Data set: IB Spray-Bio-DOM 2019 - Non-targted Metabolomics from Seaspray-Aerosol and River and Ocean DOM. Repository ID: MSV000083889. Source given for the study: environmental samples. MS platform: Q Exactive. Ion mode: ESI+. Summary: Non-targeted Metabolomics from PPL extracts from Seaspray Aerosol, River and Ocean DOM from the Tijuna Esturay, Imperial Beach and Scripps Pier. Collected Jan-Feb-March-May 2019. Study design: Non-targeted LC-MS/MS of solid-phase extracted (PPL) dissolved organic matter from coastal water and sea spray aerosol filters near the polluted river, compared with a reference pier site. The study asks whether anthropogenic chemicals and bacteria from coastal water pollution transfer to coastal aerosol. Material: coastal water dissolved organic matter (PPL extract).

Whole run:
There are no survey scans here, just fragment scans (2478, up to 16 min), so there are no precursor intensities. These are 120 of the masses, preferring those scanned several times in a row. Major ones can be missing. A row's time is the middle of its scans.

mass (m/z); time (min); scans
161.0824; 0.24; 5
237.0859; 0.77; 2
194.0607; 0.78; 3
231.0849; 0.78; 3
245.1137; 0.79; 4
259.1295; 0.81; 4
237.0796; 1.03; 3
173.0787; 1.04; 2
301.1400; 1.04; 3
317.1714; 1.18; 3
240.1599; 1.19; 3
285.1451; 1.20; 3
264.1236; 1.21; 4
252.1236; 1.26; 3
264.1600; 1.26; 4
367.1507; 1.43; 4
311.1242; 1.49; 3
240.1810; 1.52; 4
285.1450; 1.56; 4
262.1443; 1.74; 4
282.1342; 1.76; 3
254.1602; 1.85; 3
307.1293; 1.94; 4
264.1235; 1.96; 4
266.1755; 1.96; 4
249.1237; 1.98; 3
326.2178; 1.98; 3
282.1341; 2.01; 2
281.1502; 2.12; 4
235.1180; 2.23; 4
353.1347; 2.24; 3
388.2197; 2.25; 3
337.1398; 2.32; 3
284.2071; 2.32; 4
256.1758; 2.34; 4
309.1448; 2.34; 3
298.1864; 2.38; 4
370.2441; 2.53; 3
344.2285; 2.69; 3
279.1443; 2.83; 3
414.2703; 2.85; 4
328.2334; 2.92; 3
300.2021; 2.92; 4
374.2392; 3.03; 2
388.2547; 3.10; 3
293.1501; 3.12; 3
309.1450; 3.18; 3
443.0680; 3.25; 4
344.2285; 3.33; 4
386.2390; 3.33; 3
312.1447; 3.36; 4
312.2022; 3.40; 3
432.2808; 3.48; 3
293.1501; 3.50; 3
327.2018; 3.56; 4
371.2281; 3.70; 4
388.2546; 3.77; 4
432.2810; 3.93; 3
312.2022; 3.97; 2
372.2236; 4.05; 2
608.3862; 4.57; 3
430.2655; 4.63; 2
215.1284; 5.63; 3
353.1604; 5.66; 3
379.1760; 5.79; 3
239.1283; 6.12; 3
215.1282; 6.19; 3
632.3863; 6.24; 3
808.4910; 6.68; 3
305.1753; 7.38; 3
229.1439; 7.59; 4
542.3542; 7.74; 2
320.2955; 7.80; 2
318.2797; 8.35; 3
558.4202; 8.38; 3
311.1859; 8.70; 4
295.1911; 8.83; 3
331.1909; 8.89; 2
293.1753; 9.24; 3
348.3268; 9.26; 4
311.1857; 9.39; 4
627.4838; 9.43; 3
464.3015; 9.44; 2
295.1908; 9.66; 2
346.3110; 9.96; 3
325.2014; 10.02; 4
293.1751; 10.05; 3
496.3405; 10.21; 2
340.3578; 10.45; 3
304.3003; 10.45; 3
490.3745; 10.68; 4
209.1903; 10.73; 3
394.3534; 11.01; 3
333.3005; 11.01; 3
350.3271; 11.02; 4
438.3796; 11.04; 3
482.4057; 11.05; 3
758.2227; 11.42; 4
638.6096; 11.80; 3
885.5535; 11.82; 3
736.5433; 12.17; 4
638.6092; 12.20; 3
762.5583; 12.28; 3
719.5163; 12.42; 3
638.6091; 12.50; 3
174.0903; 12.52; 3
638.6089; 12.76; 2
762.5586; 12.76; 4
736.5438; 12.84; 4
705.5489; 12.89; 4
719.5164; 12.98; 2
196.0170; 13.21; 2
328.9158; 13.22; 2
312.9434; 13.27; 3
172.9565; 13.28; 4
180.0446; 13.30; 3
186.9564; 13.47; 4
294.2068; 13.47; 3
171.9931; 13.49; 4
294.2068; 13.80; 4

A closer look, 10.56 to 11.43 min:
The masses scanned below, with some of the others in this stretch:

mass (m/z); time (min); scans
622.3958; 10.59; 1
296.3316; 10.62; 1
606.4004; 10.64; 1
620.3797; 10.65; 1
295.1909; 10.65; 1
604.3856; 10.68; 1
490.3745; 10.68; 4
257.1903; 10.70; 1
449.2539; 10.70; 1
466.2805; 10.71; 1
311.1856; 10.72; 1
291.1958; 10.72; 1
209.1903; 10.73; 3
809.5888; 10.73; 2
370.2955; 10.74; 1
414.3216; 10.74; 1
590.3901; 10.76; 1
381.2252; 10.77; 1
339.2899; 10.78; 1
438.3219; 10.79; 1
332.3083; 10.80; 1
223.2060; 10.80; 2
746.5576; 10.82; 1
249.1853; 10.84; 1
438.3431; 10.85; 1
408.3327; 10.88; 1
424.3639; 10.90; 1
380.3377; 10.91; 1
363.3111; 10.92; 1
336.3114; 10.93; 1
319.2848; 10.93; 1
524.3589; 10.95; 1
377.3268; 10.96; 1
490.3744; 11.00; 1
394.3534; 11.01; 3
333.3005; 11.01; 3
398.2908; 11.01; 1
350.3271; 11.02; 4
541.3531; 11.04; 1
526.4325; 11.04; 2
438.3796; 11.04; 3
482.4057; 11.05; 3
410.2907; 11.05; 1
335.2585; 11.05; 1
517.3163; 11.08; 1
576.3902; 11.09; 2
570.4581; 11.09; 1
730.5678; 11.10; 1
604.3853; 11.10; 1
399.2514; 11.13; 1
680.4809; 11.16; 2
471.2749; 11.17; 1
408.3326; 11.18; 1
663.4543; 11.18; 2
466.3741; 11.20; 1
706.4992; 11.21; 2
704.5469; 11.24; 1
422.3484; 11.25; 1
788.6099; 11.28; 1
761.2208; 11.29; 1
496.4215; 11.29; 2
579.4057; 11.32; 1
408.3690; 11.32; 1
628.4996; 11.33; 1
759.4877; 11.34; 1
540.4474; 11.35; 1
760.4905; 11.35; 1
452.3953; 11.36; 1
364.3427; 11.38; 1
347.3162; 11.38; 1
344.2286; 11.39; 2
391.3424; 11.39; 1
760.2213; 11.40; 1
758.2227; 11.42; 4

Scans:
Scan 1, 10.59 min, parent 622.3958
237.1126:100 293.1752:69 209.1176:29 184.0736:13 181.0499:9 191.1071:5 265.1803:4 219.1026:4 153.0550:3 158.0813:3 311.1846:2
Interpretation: Best ion formula, uncertain: C34H56NO9+. (p = 0.55).
Peak formulas, by exact mass: m/z 181.0499 C9H9O4+; m/z 191.1071 C12H15O2+; m/z 209.1176 C12H17O3+; m/z 219.1026 C13H15O3+; m/z 237.1126 C13H17O4+; m/z 265.1803 C16H25O3+; m/z 293.1752 C17H25O4+

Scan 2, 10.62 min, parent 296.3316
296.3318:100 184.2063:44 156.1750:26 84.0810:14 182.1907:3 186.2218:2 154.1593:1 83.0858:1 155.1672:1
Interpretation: Ion C20H42N+, likely [M]+ of C20H42N; structure open. (p = 0.78).
Peak formulas, by exact mass: m/z 84.0810 C5H10N+; m/z 156.1750 C10H22N+ (C10H20 lost); m/z 182.1907 C12H24N+ (C8H18 lost); m/z 184.2063 C12H26N+ (C8H16 lost); m/z 296.3318 C20H42N+ (precursor)

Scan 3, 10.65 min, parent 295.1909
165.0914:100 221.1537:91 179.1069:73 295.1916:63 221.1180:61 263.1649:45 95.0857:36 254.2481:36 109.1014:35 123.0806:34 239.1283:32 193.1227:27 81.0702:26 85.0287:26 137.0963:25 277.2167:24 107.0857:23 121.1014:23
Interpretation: Composition C17H27O4+; not identified further. (p = 0.99).
Peak formulas, by exact mass: m/z 81.0702 C6H9+; m/z 85.0287 C4H5O2+; m/z 95.0857 C7H11+; m/z 107.0857 C8H11+ (C9H16O4 lost); m/z 109.1014 C8H13+ (C9H14O4 lost); m/z 121.1014 C9H13+ (C8H14O4 lost); m/z 123.0806 C8H11O+ (C9H16O3 lost); m/z 137.0963 C9H13O+ (C8H14O3 lost); m/z 165.0914 C10H13O2+ (C7H14O2 lost); m/z 179.1069 C11H15O2+ (C6H12O2 lost); m/z 193.1227 C12H17O2+ (C5H10O2 lost); m/z 221.1180 C13H17O3+ (C4H10O lost); m/z 221.1537 C14H21O2+ (C3H6O2 lost); m/z 239.1283 C13H19O4+ (C4H8 lost); m/z 263.1649 C16H23O3+ (CH4O lost); m/z 295.1916 C17H27O4+ (precursor)

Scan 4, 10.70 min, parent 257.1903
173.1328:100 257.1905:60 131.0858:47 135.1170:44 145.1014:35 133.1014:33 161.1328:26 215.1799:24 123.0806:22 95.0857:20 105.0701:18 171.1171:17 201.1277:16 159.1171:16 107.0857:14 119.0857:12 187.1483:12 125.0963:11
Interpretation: Composition C18H25O+; not identified further. (p = 1.00).
Peak formulas, by exact mass: m/z 95.0857 C7H11+ (C11H14O lost); m/z 105.0701 C8H9+ (C10H16O lost); m/z 107.0857 C8H11+ (C10H14O lost); m/z 119.0857 C9H11+ (C9H14O lost); m/z 123.0806 C8H11O+ (C10H14 lost); m/z 125.0963 C8H13O+ (C10H12 lost); m/z 131.0858 C10H11+ (C8H14O lost); m/z 135.1170 C10H15+ (C8H10O lost); m/z 145.1014 C11H13+ (C7H12O lost); m/z 159.1171 C12H15+ (C6H10O lost); m/z 161.1328 C12H17+ (C6H8O lost); m/z 171.1171 C13H15+ (C5H10O lost); m/z 173.1328 C13H17+ (C5H8O lost); m/z 187.1483 C14H19+ (C4H6O lost); m/z 201.1277 C14H17O+ (C4H8 lost); m/z 215.1799 C16H23+ (C2H2O lost); m/z 257.1905 C18H25O+ (precursor)

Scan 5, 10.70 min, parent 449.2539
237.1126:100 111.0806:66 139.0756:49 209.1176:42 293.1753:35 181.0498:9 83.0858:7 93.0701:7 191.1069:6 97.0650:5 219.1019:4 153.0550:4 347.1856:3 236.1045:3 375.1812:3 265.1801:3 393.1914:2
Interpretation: Composition C25H37O7+; not identified further. (p = 0.97).
Peak formulas, by exact mass: m/z 83.0858 C6H11+; m/z 93.0701 C7H9+; m/z 97.0650 C6H9O+; m/z 111.0806 C7H11O+; m/z 139.0756 C8H11O2+; m/z 181.0498 C9H9O4+; m/z 191.1069 C12H15O2+; m/z 209.1176 C12H17O3+; m/z 219.1019 C13H15O3+; m/z 237.1126 C13H17O4+; m/z 293.1753 C17H25O4+ (C8H12O3 lost)

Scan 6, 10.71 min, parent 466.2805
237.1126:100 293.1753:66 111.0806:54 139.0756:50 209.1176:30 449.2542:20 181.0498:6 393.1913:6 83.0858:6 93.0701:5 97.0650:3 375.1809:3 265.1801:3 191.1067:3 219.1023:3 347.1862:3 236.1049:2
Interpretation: Ion C25H40NO7+, likely [M+NH4]+ of C25H36O7; structure open. (p = 0.88).
Peak formulas, by exact mass: m/z 83.0858 C6H11+; m/z 93.0701 C7H9+; m/z 111.0806 C7H11O+; m/z 139.0756 C8H11O2+; m/z 181.0498 C9H9O4+; m/z 209.1176 C12H17O3+; m/z 237.1126 C13H17O4+; m/z 293.1753 C17H25O4+ (C8H15NO3 lost); m/z 393.1913 C21H29O7+ (C4H11N lost); m/z 449.2542 C25H37O7+ (NH3 lost)

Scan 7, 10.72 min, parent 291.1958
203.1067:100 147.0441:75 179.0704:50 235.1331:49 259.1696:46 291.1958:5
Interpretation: Composition C18H27O3+; not identified further. (p = 1.00). Class: Cinnamic acids and derivatives.
Peak formulas, by exact mass: m/z 147.0441 C9H7O2+ (C9H20O lost); m/z 179.0704 C10H11O3+ (C8H16 lost); m/z 203.1067 C13H15O2+ (C5H12O lost); m/z 235.1331 C14H19O3+ (C4H8 lost); m/z 259.1696 C17H23O2+ (CH4O lost); m/z 291.1958 C18H27O3+ (precursor)

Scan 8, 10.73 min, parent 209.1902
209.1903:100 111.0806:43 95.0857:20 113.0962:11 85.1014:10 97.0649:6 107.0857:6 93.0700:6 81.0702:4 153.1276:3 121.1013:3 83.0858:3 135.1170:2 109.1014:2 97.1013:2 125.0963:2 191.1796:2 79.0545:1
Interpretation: Composition C14H25O+; not identified further. (p = 1.00).
Peak formulas, by exact mass: m/z 81.0702 C6H9+ (C8H16O lost); m/z 83.0858 C6H11+ (C8H14O lost); m/z 85.1014 C6H13+ (C8H12O lost); m/z 93.0700 C7H9+ (C7H16O lost); m/z 95.0857 C7H11+ (C7H14O lost); m/z 97.0649 C6H9O+ (C8H16 lost); m/z 97.1013 C7H13+ (C7H12O lost); m/z 107.0857 C8H11+ (C6H14O lost); m/z 109.1014 C8H13+ (C6H12O lost); m/z 111.0806 C7H11O+ (C7H14 lost); m/z 113.0962 C7H13O+ (C7H12 lost); m/z 121.1013 C9H13+ (C5H12O lost); m/z 125.0963 C8H13O+ (C6H12 lost); m/z 135.1170 C10H15+ (C4H10O lost); m/z 153.1276 C10H17O+ (C4H8 lost); m/z 191.1796 C14H23+ (H2O lost); m/z 209.1903 C14H25O+ (precursor)

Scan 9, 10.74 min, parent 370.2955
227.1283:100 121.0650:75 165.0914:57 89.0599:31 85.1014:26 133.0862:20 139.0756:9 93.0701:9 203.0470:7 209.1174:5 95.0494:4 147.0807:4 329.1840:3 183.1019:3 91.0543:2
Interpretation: Ion C21H40NO4+, likely [M+NH4]+ of C21H36O4; structure open. (p = 0.99). Class: Phenol ethers.
Ranked candidates for C21H36O4 [M+NH4]+: CCCCCCC(C)(C)c1ccc(OCCOCCOCCO)cc1 (29%); not listed (71%)
Peak formulas, by exact mass: m/z 85.1014 C6H13+; m/z 93.0701 C7H9+; m/z 95.0494 C6H7O+; m/z 121.0650 C8H9O+; m/z 139.0756 C8H11O2+; m/z 147.0807 C10H11O+; m/z 165.0914 C10H13O2+; m/z 227.1283 C12H19O4+ (C9H21N lost)

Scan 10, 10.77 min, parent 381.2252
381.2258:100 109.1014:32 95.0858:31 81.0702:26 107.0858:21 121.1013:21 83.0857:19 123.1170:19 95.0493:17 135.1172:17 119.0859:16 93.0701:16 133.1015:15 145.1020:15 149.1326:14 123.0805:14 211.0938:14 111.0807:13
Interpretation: Ion C19H34NaO6+, likely [M+Na]+ of C19H34O6; structure open. (p = 0.92). Class: Fatty Acyls. This ion alone may not settle the call.
Peak formulas, by exact mass: m/z 81.0702 C6H9+; m/z 83.0857 C6H11+; m/z 93.0701 C7H9+; m/z 95.0493 C6H7O+; m/z 95.0858 C7H11+; m/z 107.0858 C8H11+; m/z 109.1014 C8H13+; m/z 111.0807 C7H11O+; m/z 119.0859 C9H11+; m/z 121.1013 C9H13+; m/z 123.0805 C8H11O+; m/z 123.1170 C9H15+; m/z 135.1172 C10H15+; m/z 145.1020 C11H13+; m/z 149.1326 C11H17+; m/z 211.0938 C9H16NaO4+ (C10H18O2 lost); m/z 381.2258 C19H34NaO6+ (precursor)

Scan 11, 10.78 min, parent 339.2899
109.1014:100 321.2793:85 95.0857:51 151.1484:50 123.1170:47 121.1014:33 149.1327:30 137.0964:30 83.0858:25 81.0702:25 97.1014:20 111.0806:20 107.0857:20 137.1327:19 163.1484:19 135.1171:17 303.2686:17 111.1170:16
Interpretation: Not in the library, but it fragments like FA 18:2 offset by +58.0419 = +C3H6O. That gives C21H38O3 ([M+H]+). The scaffold is a hypothesis.
Peak formulas, by exact mass: m/z 81.0702 C6H9+; m/z 83.0858 C6H11+; m/z 95.0857 C7H11+; m/z 97.1014 C7H13+; m/z 107.0857 C8H11+; m/z 109.1014 C8H13+; m/z 111.0806 C7H11O+; m/z 111.1170 C8H15+; m/z 121.1014 C9H13+; m/z 123.1170 C9H15+; m/z 135.1171 C10H15+; m/z 137.0964 C9H13O+; m/z 137.1327 C10H17+; m/z 149.1327 C11H17+ (C10H22O3 lost); m/z 151.1484 C11H19+ (C10H20O3 lost); m/z 163.1484 C12H19+ (C9H20O3 lost); m/z 303.2686 C21H35O+ (2 H2O lost); m/z 321.2793 C21H37O2+ (H2O lost)

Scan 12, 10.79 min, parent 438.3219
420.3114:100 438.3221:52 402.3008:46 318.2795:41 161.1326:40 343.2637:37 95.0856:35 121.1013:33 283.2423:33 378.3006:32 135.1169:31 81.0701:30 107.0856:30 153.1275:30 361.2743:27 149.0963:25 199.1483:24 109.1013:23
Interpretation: Composition C25H44NO5+; not identified further. (p = 0.99).
Peak formulas, by exact mass: m/z 81.0701 C6H9+; m/z 95.0856 C7H11+; m/z 107.0856 C8H11+; m/z 109.1013 C8H13+; m/z 121.1013 C9H13+; m/z 135.1169 C10H15+; m/z 149.0963 C10H13O+; m/z 153.1275 C10H17O+; m/z 161.1326 C12H17+; m/z 199.1483 C15H19+; m/z 318.2795 C21H36NO+ (C4H8O4 lost); m/z 343.2637 C23H35O2+; m/z 361.2743 C23H37O3+ (C2H7NO2 lost); m/z 378.3006 C23H40NO3+ (C2H4O2 lost); m/z 402.3008 C25H40NO3+ (2 H2O lost); m/z 420.3114 C25H42NO4+ (H2O lost); m/z 438.3221 C25H44NO5+ (precursor)

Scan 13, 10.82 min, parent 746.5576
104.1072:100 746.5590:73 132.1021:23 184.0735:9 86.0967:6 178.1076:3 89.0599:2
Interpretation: Ion C44H76NO8+, likely [M+H]+ of C44H75NO8; structure open. (p = 0.98). Class: Glycerolipids.
Peak formulas, by exact mass: m/z 86.0967 C5H12N+; m/z 104.1072 C5H14NO+; m/z 132.1021 C6H14NO2+; m/z 746.5590 C44H76NO8+ (precursor)

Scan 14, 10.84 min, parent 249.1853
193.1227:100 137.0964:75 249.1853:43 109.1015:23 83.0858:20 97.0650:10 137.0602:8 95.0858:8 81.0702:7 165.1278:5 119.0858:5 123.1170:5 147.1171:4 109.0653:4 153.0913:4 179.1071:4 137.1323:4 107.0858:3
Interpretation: Ion C16H25O2+, likely [M+H]+ of C16H24O2; structure open. (p = 0.83).
Peak formulas, by exact mass: m/z 81.0702 C6H9+ (C10H16O2 lost); m/z 83.0858 C6H11+ (C10H14O2 lost); m/z 95.0858 C7H11+ (C9H14O2 lost); m/z 97.0650 C6H9O+ (C10H16O lost); m/z 109.1015 C8H13+ (C8H12O2 lost); m/z 119.0858 C9H11+ (C7H14O2 lost); m/z 123.1170 C9H15+ (C7H10O2 lost); m/z 137.0602 C8H9O2+ (C8H16 lost); m/z 137.0964 C9H13O+ (C7H12O lost); m/z 165.1278 C11H17O+ (C5H8O lost); m/z 193.1227 C12H17O2+ (C4H8 lost); m/z 249.1853 C16H25O2+ (precursor)

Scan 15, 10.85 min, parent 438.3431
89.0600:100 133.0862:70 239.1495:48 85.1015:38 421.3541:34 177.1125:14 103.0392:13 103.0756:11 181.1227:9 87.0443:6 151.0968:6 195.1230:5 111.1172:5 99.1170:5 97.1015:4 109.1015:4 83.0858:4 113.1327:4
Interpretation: Ion C22H48NO7+, likely [M+NH4]+ of C22H44O7; structure open. (p = 0.92).
Peak formulas, by exact mass: m/z 85.1015 C6H13+; m/z 87.0443 C4H7O2+; m/z 89.0600 C4H9O2+; m/z 97.1015 C7H13+; m/z 99.1170 C7H15+; m/z 103.0392 C4H7O3+; m/z 103.0756 C5H11O2+; m/z 109.1015 C8H13+; m/z 111.1172 C8H15+; m/z 151.0968 C6H15O4+; m/z 177.1125 C8H17O4+; m/z 181.1227 C11H17O2+; m/z 195.1230 C8H19O5+; m/z 239.1495 C10H23O6+ (C12H25NO lost)

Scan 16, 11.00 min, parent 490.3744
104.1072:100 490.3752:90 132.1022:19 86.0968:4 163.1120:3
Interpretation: Composition C26H52NO7+; not identified further. (p = 0.99).
Peak formulas, by exact mass: m/z 104.1072 C5H14NO+; m/z 132.1022 C6H14NO2+; m/z 490.3752 C26H52NO7+ (precursor)

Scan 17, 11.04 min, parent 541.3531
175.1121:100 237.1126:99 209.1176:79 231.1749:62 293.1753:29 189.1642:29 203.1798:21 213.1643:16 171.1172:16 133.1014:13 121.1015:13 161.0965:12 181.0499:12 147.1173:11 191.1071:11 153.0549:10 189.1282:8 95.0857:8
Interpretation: Best ion formula, uncertain: C33H49O6+. (p = 0.84).
Peak formulas, by exact mass: m/z 95.0857 C7H11+; m/z 121.1015 C9H13+; m/z 147.1173 C11H15+; m/z 153.0549 C8H9O3+; m/z 161.0965 C11H13O+; m/z 171.1172 C13H15+; m/z 175.1121 C12H15O+; m/z 181.0499 C9H9O4+; m/z 189.1282 C13H17O+; m/z 189.1642 C14H21+; m/z 191.1071 C12H15O2+; m/z 203.1798 C15H23+; m/z 209.1176 C12H17O3+; m/z 213.1643 C16H21+; m/z 231.1749 C16H23O+; m/z 237.1126 C13H17O4+; m/z 293.1753 C17H25O4+

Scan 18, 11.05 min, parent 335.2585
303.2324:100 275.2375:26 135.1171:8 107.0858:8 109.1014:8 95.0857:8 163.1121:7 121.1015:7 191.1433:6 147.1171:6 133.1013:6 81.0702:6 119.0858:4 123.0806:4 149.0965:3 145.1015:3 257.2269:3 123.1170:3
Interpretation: Ion C21H35O3+, likely [M+H]+ of C21H34O3; structure open. (p = 0.90).
Peak formulas, by exact mass: m/z 81.0702 C6H9+; m/z 95.0857 C7H11+; m/z 107.0858 C8H11+; m/z 109.1014 C8H13+; m/z 119.0858 C9H11+; m/z 121.1015 C9H13+; m/z 135.1171 C10H15+; m/z 147.1171 C11H15+ (C10H20O3 lost); m/z 163.1121 C11H15O+ (C10H20O2 lost); m/z 191.1433 C13H19O+ (C8H16O2 lost); m/z 275.2375 C19H31O+ (C2H4O2 lost); m/z 303.2324 C20H31O2+ (CH4O lost)

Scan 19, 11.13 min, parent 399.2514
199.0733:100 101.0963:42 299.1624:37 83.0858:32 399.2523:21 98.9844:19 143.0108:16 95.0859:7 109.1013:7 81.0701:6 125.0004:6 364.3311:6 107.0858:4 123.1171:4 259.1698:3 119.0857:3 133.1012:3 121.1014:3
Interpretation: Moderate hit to Tri(butoxyethyl)phosphate, CCCCOCCOP(=O)(OCCOCCCC)OCCOCCCC; C18H39O7P as [M+H]+. The formula is firmer than the structure. Compound class: Organic acids and derivatives > Organic phosphoric acids and derivatives.
Peak formulas, by exact mass: m/z 83.0858 C6H11+; m/z 98.9844 H4O4P+; m/z 101.0963 C6H13O+; m/z 125.0004 C2H6O4P+; m/z 143.0108 C2H8O5P+; m/z 199.0733 C6H16O5P+; m/z 299.1624 C12H28O6P+ (C6H12O lost); m/z 399.2523 C18H40O7P+ (precursor)

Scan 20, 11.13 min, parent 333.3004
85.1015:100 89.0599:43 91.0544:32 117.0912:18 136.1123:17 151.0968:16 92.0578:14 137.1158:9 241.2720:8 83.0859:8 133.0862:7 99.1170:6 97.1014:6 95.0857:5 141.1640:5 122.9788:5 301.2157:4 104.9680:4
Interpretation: Ion C19H41O4+, likely [M+H]+ of C19H40O4; structure open. (p = 0.93).
Ranked candidates for C19H40O4 [M+H]+: 1-[1-(1-decoxypropan-2-yloxy)propan-2-yloxy]propan-2-ol, CCCCCCCCCCOCC(C)OCC(C)OCC(C)O (26%); 2-[2-(2-tridecoxyethoxy)ethoxy]ethanol, CCCCCCCCCCCCCOCCOCCOCCO (11%); CC(CO)OCC(C)OCC(C)OC(C)(C)C(C)CC(C)(C)C (3%); not listed (60%)
Peak formulas, by exact mass: m/z 83.0859 C6H11+; m/z 85.1015 C6H13+; m/z 91.0544 C7H7+; m/z 95.0857 C7H11+; m/z 97.1014 C7H13+; m/z 99.1170 C7H15+; m/z 117.0912 C6H13O2+; m/z 141.1640 C10H21+ (C9H20O4 lost); m/z 151.0968 C6H15O4+ (C13H26 lost)

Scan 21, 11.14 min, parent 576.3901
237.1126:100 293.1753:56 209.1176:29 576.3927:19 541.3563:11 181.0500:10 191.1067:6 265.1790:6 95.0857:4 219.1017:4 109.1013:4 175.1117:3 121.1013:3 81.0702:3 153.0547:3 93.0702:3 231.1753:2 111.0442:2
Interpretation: Ion C33H54NO7+, likely [M+NH4]+ of C33H50O7; structure open. (p = 0.78).
Peak formulas, by exact mass: m/z 95.0857 C7H11+; m/z 181.0500 C9H9O4+; m/z 191.1067 C12H15O2+; m/z 209.1176 C12H17O3+; m/z 219.1017 C13H15O3+; m/z 237.1126 C13H17O4+; m/z 293.1753 C17H25O4+; m/z 576.3927 C33H54NO7+ (precursor)

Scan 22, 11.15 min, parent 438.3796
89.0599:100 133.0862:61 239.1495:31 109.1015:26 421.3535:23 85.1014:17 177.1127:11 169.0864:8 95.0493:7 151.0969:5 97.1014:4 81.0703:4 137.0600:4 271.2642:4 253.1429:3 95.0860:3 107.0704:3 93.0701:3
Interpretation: Ion C23H52NO6+, likely [M+NH4]+ of C23H48O6; structure open. (p = 0.95). Class: Organooxygen compounds.
Peak formulas, by exact mass: m/z 81.0703 C6H9+; m/z 85.1014 C6H13+; m/z 95.0493 C6H7O+; m/z 97.1014 C7H13+; m/z 109.1015 C8H13+; m/z 151.0969 C6H15O4+; m/z 169.0864 C9H13O3+; m/z 239.1495 C10H23O6+ (C13H29N lost); m/z 421.3535 C23H49O6+ (NH3 lost)

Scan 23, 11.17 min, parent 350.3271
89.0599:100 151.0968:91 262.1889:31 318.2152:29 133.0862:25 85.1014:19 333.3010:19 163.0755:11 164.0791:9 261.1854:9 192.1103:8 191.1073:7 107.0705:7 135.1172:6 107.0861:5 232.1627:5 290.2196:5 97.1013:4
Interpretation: Comes out with scan 20, and the two masses fit one molecule, C19H40O4, as [M+H]+ there and [M+NH4]+ here. So this ion is probably C19H44NO4+.
Ranked candidates for C19H40O4 [M+NH4]+: 2-[2-(2-tridecoxyethoxy)ethoxy]ethanol, CCCCCCCCCCCCCOCCOCCOCCO (43%); 2-[2-[2-(11-methyldodecoxy)ethoxy]ethoxy]ethanol, CC(C)CCCCCCCCCCOCCOCCOCCO (3%); not listed (54%)
Peak formulas, by exact mass: m/z 85.1014 C6H13+; m/z 97.1013 C7H13+; m/z 107.0705 C4H11O3+; m/z 107.0861 C8H11+; m/z 135.1172 C10H15+; m/z 151.0968 C6H15O4+ (C13H29N lost); m/z 333.3010 C19H41O4+ (NH3 lost)

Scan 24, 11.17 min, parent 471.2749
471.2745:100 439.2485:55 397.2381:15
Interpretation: Best ion formula, uncertain: C28H39O6+. (p = 0.59).
Peak formulas, by exact mass: m/z 397.2381 C25H33O4+ (C3H6O2 lost); m/z 439.2485 C27H35O5+ (CH4O lost); m/z 471.2745 C28H39O6+ (precursor)

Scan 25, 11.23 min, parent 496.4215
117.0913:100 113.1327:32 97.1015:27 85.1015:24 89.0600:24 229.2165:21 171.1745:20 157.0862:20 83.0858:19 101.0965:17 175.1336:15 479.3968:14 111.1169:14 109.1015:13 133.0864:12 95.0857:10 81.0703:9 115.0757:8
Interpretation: Ion C26H58NO7+, likely [M+NH4]+ of C26H54O7; structure open. (p = 0.93).
Ranked candidates for C26H54O7 [M+NH4]+: CCCCCCCCOCC(C)OCC(C)OCC(C)OCC(C)OCC(C)OCC(C)O (in silico) (14%); CCCCCCCCOC(C)COC(C)COC(C)COC(C)COC(C)COC(C)CO (7%); not listed (79%)
Peak formulas, by exact mass: m/z 81.0703 C6H9+; m/z 83.0858 C6H11+; m/z 85.1015 C6H13+; m/z 95.0857 C7H11+; m/z 97.1015 C7H13+; m/z 101.0965 C6H13O+; m/z 109.1015 C8H13+; m/z 111.1169 C8H15+; m/z 113.1327 C8H17+; m/z 115.0757 C6H11O2+; m/z 117.0913 C6H13O2+; m/z 157.0862 C8H13O3+; m/z 171.1745 C11H23O+; m/z 175.1336 C9H19O3+; m/z 229.2165 C14H29O2+

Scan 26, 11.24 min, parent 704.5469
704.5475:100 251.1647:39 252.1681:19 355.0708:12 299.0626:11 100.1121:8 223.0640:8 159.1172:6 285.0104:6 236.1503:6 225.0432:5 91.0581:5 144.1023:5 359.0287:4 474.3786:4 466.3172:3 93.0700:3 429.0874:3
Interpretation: Lipid: DGTS 32:4 (C42H73NO7, [M+H]+).
Peak formulas, by exact mass: m/z 93.0700 C7H9+; m/z 100.1121 C6H14N+; m/z 144.1023 C7H14NO2+; m/z 159.1172 C12H15+; m/z 223.0640 C14H9NO2+•; m/z 225.0432 C13H7NO3+•; m/z 236.1503 C10H22NO5+; m/z 251.1647 C15H23O3+; m/z 466.3172 C26H44NO6+; m/z 474.3786 C26H52NO6+; m/z 704.5475 C42H74NO7+ (precursor)

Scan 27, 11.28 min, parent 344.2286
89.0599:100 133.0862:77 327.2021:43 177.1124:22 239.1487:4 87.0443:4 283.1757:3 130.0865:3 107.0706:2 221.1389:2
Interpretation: heptaethylene glycol, OCCOCCOCCOCCOCCOCCOCCO or a close isomer (C14H30O8, [M+NH4]+). (p = 0.98). Class: Organooxygen compounds.
Ranked candidates for C14H30O8 [M+NH4]+: heptaethylene glycol, OCCOCCOCCOCCOCCOCCOCCO (48%); not listed (52%)
Peak formulas, by exact mass: m/z 89.0599 C4H9O2+; m/z 177.1124 C8H17O4+; m/z 239.1487 C10H23O6+ (C4H11NO2 lost); m/z 327.2021 C14H31O8+ (NH3 lost)

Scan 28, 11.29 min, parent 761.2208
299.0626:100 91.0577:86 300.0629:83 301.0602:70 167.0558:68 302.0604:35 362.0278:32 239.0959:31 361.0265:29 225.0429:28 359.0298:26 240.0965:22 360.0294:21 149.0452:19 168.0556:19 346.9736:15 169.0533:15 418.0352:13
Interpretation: By mass alone: 168.0556 C10H6N3+. No formula scored well. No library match.

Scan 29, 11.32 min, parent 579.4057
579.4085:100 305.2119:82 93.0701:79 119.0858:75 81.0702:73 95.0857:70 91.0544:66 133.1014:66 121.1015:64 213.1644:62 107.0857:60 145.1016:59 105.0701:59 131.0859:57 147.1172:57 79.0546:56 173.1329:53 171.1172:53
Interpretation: Formula C37H54O5 ([M+H]+), rings plus double bonds: 11. No structure assigned.
Peak formulas, by exact mass: m/z 79.0546 C6H7+; m/z 81.0702 C6H9+; m/z 91.0544 C7H7+; m/z 93.0701 C7H9+; m/z 95.0857 C7H11+; m/z 105.0701 C8H9+; m/z 107.0857 C8H11+; m/z 119.0858 C9H11+; m/z 121.1015 C9H13+; m/z 131.0859 C10H11+; m/z 145.1016 C11H13+; m/z 147.1172 C11H15+; m/z 171.1172 C13H15+; m/z 173.1329 C13H17+; m/z 213.1644 C16H21+; m/z 305.2119 C19H29O3+; m/z 579.4085 C37H55O5+ (precursor)

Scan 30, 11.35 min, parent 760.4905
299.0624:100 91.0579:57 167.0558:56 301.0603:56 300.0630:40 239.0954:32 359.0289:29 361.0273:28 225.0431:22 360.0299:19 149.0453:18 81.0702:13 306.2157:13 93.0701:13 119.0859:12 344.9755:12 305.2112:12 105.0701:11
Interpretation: Reads as siloxane background ion. (p = 0.95)

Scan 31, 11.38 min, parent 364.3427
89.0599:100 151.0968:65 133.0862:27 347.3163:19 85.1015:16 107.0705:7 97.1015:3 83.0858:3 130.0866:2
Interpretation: Tentatively 2-[2-(2-tetradecoxyethoxy)ethoxy]ethanol, CCCCCCCCCCCCCCOCCOCCOCCO or a related isomer (C20H42O4, [M+NH4]+). (p = 0.53). Class: Organooxygen compounds.
Ranked candidates for C20H42O4 [M+NH4]+: 2-[2-(2-tetradecoxyethoxy)ethoxy]ethanol, CCCCCCCCCCCCCCOCCOCCOCCO (45%); not listed (55%)
Peak formulas, by exact mass: m/z 85.1015 C6H13+; m/z 107.0705 C4H11O3+; m/z 151.0968 C6H15O4+; m/z 347.3163 C20H43O4+ (NH3 lost)

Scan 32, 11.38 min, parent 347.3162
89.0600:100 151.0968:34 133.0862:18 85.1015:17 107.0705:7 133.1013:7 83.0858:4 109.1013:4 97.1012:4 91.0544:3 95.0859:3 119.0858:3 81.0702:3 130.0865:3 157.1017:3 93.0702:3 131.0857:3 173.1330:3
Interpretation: Comes out with scan 31, and together they fit one molecule, C20H42O4, as [M+NH4]+ there and [M+H]+ here. The ion is then C20H43O4+.
Peak formulas, by exact mass: m/z 83.0858 C6H11+; m/z 85.1015 C6H13+; m/z 107.0705 C4H11O3+; m/z 151.0968 C6H15O4+ (C14H28 lost)

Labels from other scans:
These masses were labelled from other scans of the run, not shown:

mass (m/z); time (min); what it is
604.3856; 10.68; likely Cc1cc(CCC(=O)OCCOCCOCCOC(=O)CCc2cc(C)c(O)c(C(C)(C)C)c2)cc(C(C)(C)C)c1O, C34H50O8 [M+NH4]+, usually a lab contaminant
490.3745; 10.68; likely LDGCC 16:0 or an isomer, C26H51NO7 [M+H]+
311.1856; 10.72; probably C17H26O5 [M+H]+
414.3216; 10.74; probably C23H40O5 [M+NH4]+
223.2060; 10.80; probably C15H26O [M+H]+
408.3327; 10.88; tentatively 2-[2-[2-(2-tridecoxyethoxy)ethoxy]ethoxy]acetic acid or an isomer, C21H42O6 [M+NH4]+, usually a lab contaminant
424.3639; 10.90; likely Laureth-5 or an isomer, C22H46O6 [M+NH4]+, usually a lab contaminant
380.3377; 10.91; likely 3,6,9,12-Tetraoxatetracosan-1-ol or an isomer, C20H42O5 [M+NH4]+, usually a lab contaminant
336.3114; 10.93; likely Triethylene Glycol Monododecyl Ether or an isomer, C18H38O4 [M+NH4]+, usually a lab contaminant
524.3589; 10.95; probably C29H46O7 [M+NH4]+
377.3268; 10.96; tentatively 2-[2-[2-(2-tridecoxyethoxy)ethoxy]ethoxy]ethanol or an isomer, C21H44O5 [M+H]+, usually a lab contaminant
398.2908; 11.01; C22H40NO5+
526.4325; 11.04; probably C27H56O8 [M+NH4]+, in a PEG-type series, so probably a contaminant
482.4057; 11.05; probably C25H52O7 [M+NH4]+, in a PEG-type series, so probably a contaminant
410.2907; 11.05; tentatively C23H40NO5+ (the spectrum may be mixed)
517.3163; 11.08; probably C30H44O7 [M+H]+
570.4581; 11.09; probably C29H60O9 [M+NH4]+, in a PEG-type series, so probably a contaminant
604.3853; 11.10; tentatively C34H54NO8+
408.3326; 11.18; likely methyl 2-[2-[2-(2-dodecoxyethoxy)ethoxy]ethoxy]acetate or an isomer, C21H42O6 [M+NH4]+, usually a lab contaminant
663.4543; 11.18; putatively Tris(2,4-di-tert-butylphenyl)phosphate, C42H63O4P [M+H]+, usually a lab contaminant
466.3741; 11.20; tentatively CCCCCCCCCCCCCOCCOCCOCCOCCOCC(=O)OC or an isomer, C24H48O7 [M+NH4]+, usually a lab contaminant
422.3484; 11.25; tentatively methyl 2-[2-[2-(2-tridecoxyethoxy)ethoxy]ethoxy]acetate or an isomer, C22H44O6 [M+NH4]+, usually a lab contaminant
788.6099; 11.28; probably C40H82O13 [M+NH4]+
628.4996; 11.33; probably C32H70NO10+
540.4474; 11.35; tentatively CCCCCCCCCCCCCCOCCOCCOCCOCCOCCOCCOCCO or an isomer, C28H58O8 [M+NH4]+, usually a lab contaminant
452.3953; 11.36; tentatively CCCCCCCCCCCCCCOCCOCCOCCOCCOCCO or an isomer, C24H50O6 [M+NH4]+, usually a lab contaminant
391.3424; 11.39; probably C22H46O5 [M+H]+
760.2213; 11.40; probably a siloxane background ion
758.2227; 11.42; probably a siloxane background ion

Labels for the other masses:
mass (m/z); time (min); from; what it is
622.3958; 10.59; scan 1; tentatively C34H56NO9+
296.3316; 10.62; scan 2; probably C20H42N [M]+
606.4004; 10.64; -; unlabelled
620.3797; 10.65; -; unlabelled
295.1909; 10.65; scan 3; C17H27O4+
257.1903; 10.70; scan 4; C18H25O+
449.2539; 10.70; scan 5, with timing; probably [M+H]+ of the molecule that gives 466.2805 (C25H36O7)
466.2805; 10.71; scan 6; probably C25H36O7 [M+NH4]+
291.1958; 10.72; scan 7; C18H27O3+
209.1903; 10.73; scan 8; C14H25O+
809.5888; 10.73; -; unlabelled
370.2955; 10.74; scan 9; probably C21H36O4 [M+NH4]+
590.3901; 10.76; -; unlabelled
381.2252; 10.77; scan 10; probably C19H34O6 [M+Na]+
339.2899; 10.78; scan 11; probably C21H38O3 [M+H]+
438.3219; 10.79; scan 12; C25H44NO5+
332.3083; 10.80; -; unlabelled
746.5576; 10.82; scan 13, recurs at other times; probably C44H75NO8 [M+H]+ (perhaps background, or a peak's tail)
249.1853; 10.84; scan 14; probably C16H24O2 [M+H]+
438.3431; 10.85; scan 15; probably C22H44O7 [M+NH4]+
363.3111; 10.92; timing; probably [M+H]+ of the molecule that gives 380.3377 (likely 3,6,9,12-Tetraoxatetracosan-1-ol or an isomer), usually a lab contaminant
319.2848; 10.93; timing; probably [M+H]+ of the molecule that gives 336.3114 (likely Triethylene Glycol Monododecyl Ether or an isomer), usually a lab contaminant
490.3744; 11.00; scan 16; C26H52NO7+
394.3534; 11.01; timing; probably [M+NH4]+ of the molecule that gives 377.3268 (C21H44O5), usually a lab contaminant
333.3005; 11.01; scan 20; probably C19H40O4 [M+H]+
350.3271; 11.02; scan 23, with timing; probably [M+NH4]+ of the molecule that gives 333.3005 (C19H40O4)
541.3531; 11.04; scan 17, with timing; probably [M+H-H2O]+ of the molecule that gives 576.3902 (C33H50O7)
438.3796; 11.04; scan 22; probably C23H48O6 [M+NH4]+, in a PEG-type series, so probably a contaminant
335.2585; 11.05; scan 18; probably C21H34O3 [M+H]+
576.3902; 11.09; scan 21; probably C33H50O7 [M+NH4]+
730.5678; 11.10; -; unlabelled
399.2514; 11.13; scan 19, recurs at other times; tentatively Tri(butoxyethyl)phosphate or an isomer, C18H39O7P [M+H]+, usually a lab contaminant (perhaps background, or a peak's tail)
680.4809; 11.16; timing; probably [M+NH4]+ of the molecule that gives 663.4543 (putatively Tris(2,4-di-tert-butylphenyl)phosphate), usually a lab contaminant
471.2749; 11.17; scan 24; tentatively C28H39O6+
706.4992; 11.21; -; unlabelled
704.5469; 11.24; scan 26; DGTS 32:4, C42H73NO7 [M+H]+
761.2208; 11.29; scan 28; unlabelled
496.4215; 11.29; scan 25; probably C26H54O7 [M+NH4]+, in a PEG-type series, so probably a contaminant
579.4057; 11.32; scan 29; probably C37H54O5 [M+H]+
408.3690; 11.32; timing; probably [M+NH4]+ of the molecule that gives 391.3424 (C22H46O5)
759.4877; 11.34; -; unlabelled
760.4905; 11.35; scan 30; probably a siloxane background ion
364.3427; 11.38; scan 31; tentatively 2-[2-(2-tetradecoxyethoxy)ethoxy]ethanol or an isomer, C20H42O4 [M+NH4]+, usually a lab contaminant
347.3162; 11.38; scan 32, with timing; probably [M+H]+ of the molecule that gives 364.3427 (tentatively 2-[2-(2-tetradecoxyethoxy)ethoxy]ethanol or an isomer), usually a lab contaminant
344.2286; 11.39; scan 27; heptaethylene glycol or an isomer, C14H30O8 [M+NH4]+, usually a lab contaminant

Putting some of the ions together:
- At 10.71 min, 2 masses probably come from one molecule, C25H36O7: 466.2805 [M+NH4]+ and 449.2539 [M+H]+.
- At 10.91 min, 2 masses probably come from one molecule, likely 3,6,9,12-Tetraoxatetracosan-1-ol or an isomer (C20H42O5), usually a lab contaminant: 380.3377 [M+NH4]+ and 363.3111 [M+H]+.
- At 10.93 min, 2 masses probably come from one molecule, likely Triethylene Glycol Monododecyl Ether or an isomer (C18H38O4), usually a lab contaminant: 336.3114 [M+NH4]+ and 319.2848 [M+H]+.
- At 10.96 min, 2 masses probably come from one molecule, tentatively 2-[2-[2-(2-tridecoxyethoxy)ethoxy]ethoxy]ethanol or an isomer (C21H44O5), usually a lab contaminant: 377.3268 [M+H]+ and 394.3534 [M+NH4]+.
- At 11.01 min, 2 masses probably come from one molecule, C19H40O4: 333.3005 [M+H]+ and 350.3271 [M+NH4]+.
- At 11.09 min, 2 masses probably come from one molecule, C33H50O7: 576.3902 [M+NH4]+ and 541.3531 [M+H-H2O]+.
- At 11.18 min, 2 masses probably come from one molecule, putatively Tris(2,4-di-tert-butylphenyl)phosphate (C42H63O4P), usually a lab contaminant: 663.4543 [M+H]+ and 680.4809 [M+NH4]+.
- At 11.38 min, 2 masses probably come from one molecule, tentatively 2-[2-(2-tetradecoxyethoxy)ethoxy]ethanol or an isomer (C20H42O4), usually a lab contaminant: 364.3427 [M+NH4]+ and 347.3162 [M+H]+.
- At 11.39 min, 2 masses probably come from one molecule, C22H46O5: 391.3424 [M+H]+ and 408.3690 [M+NH4]+.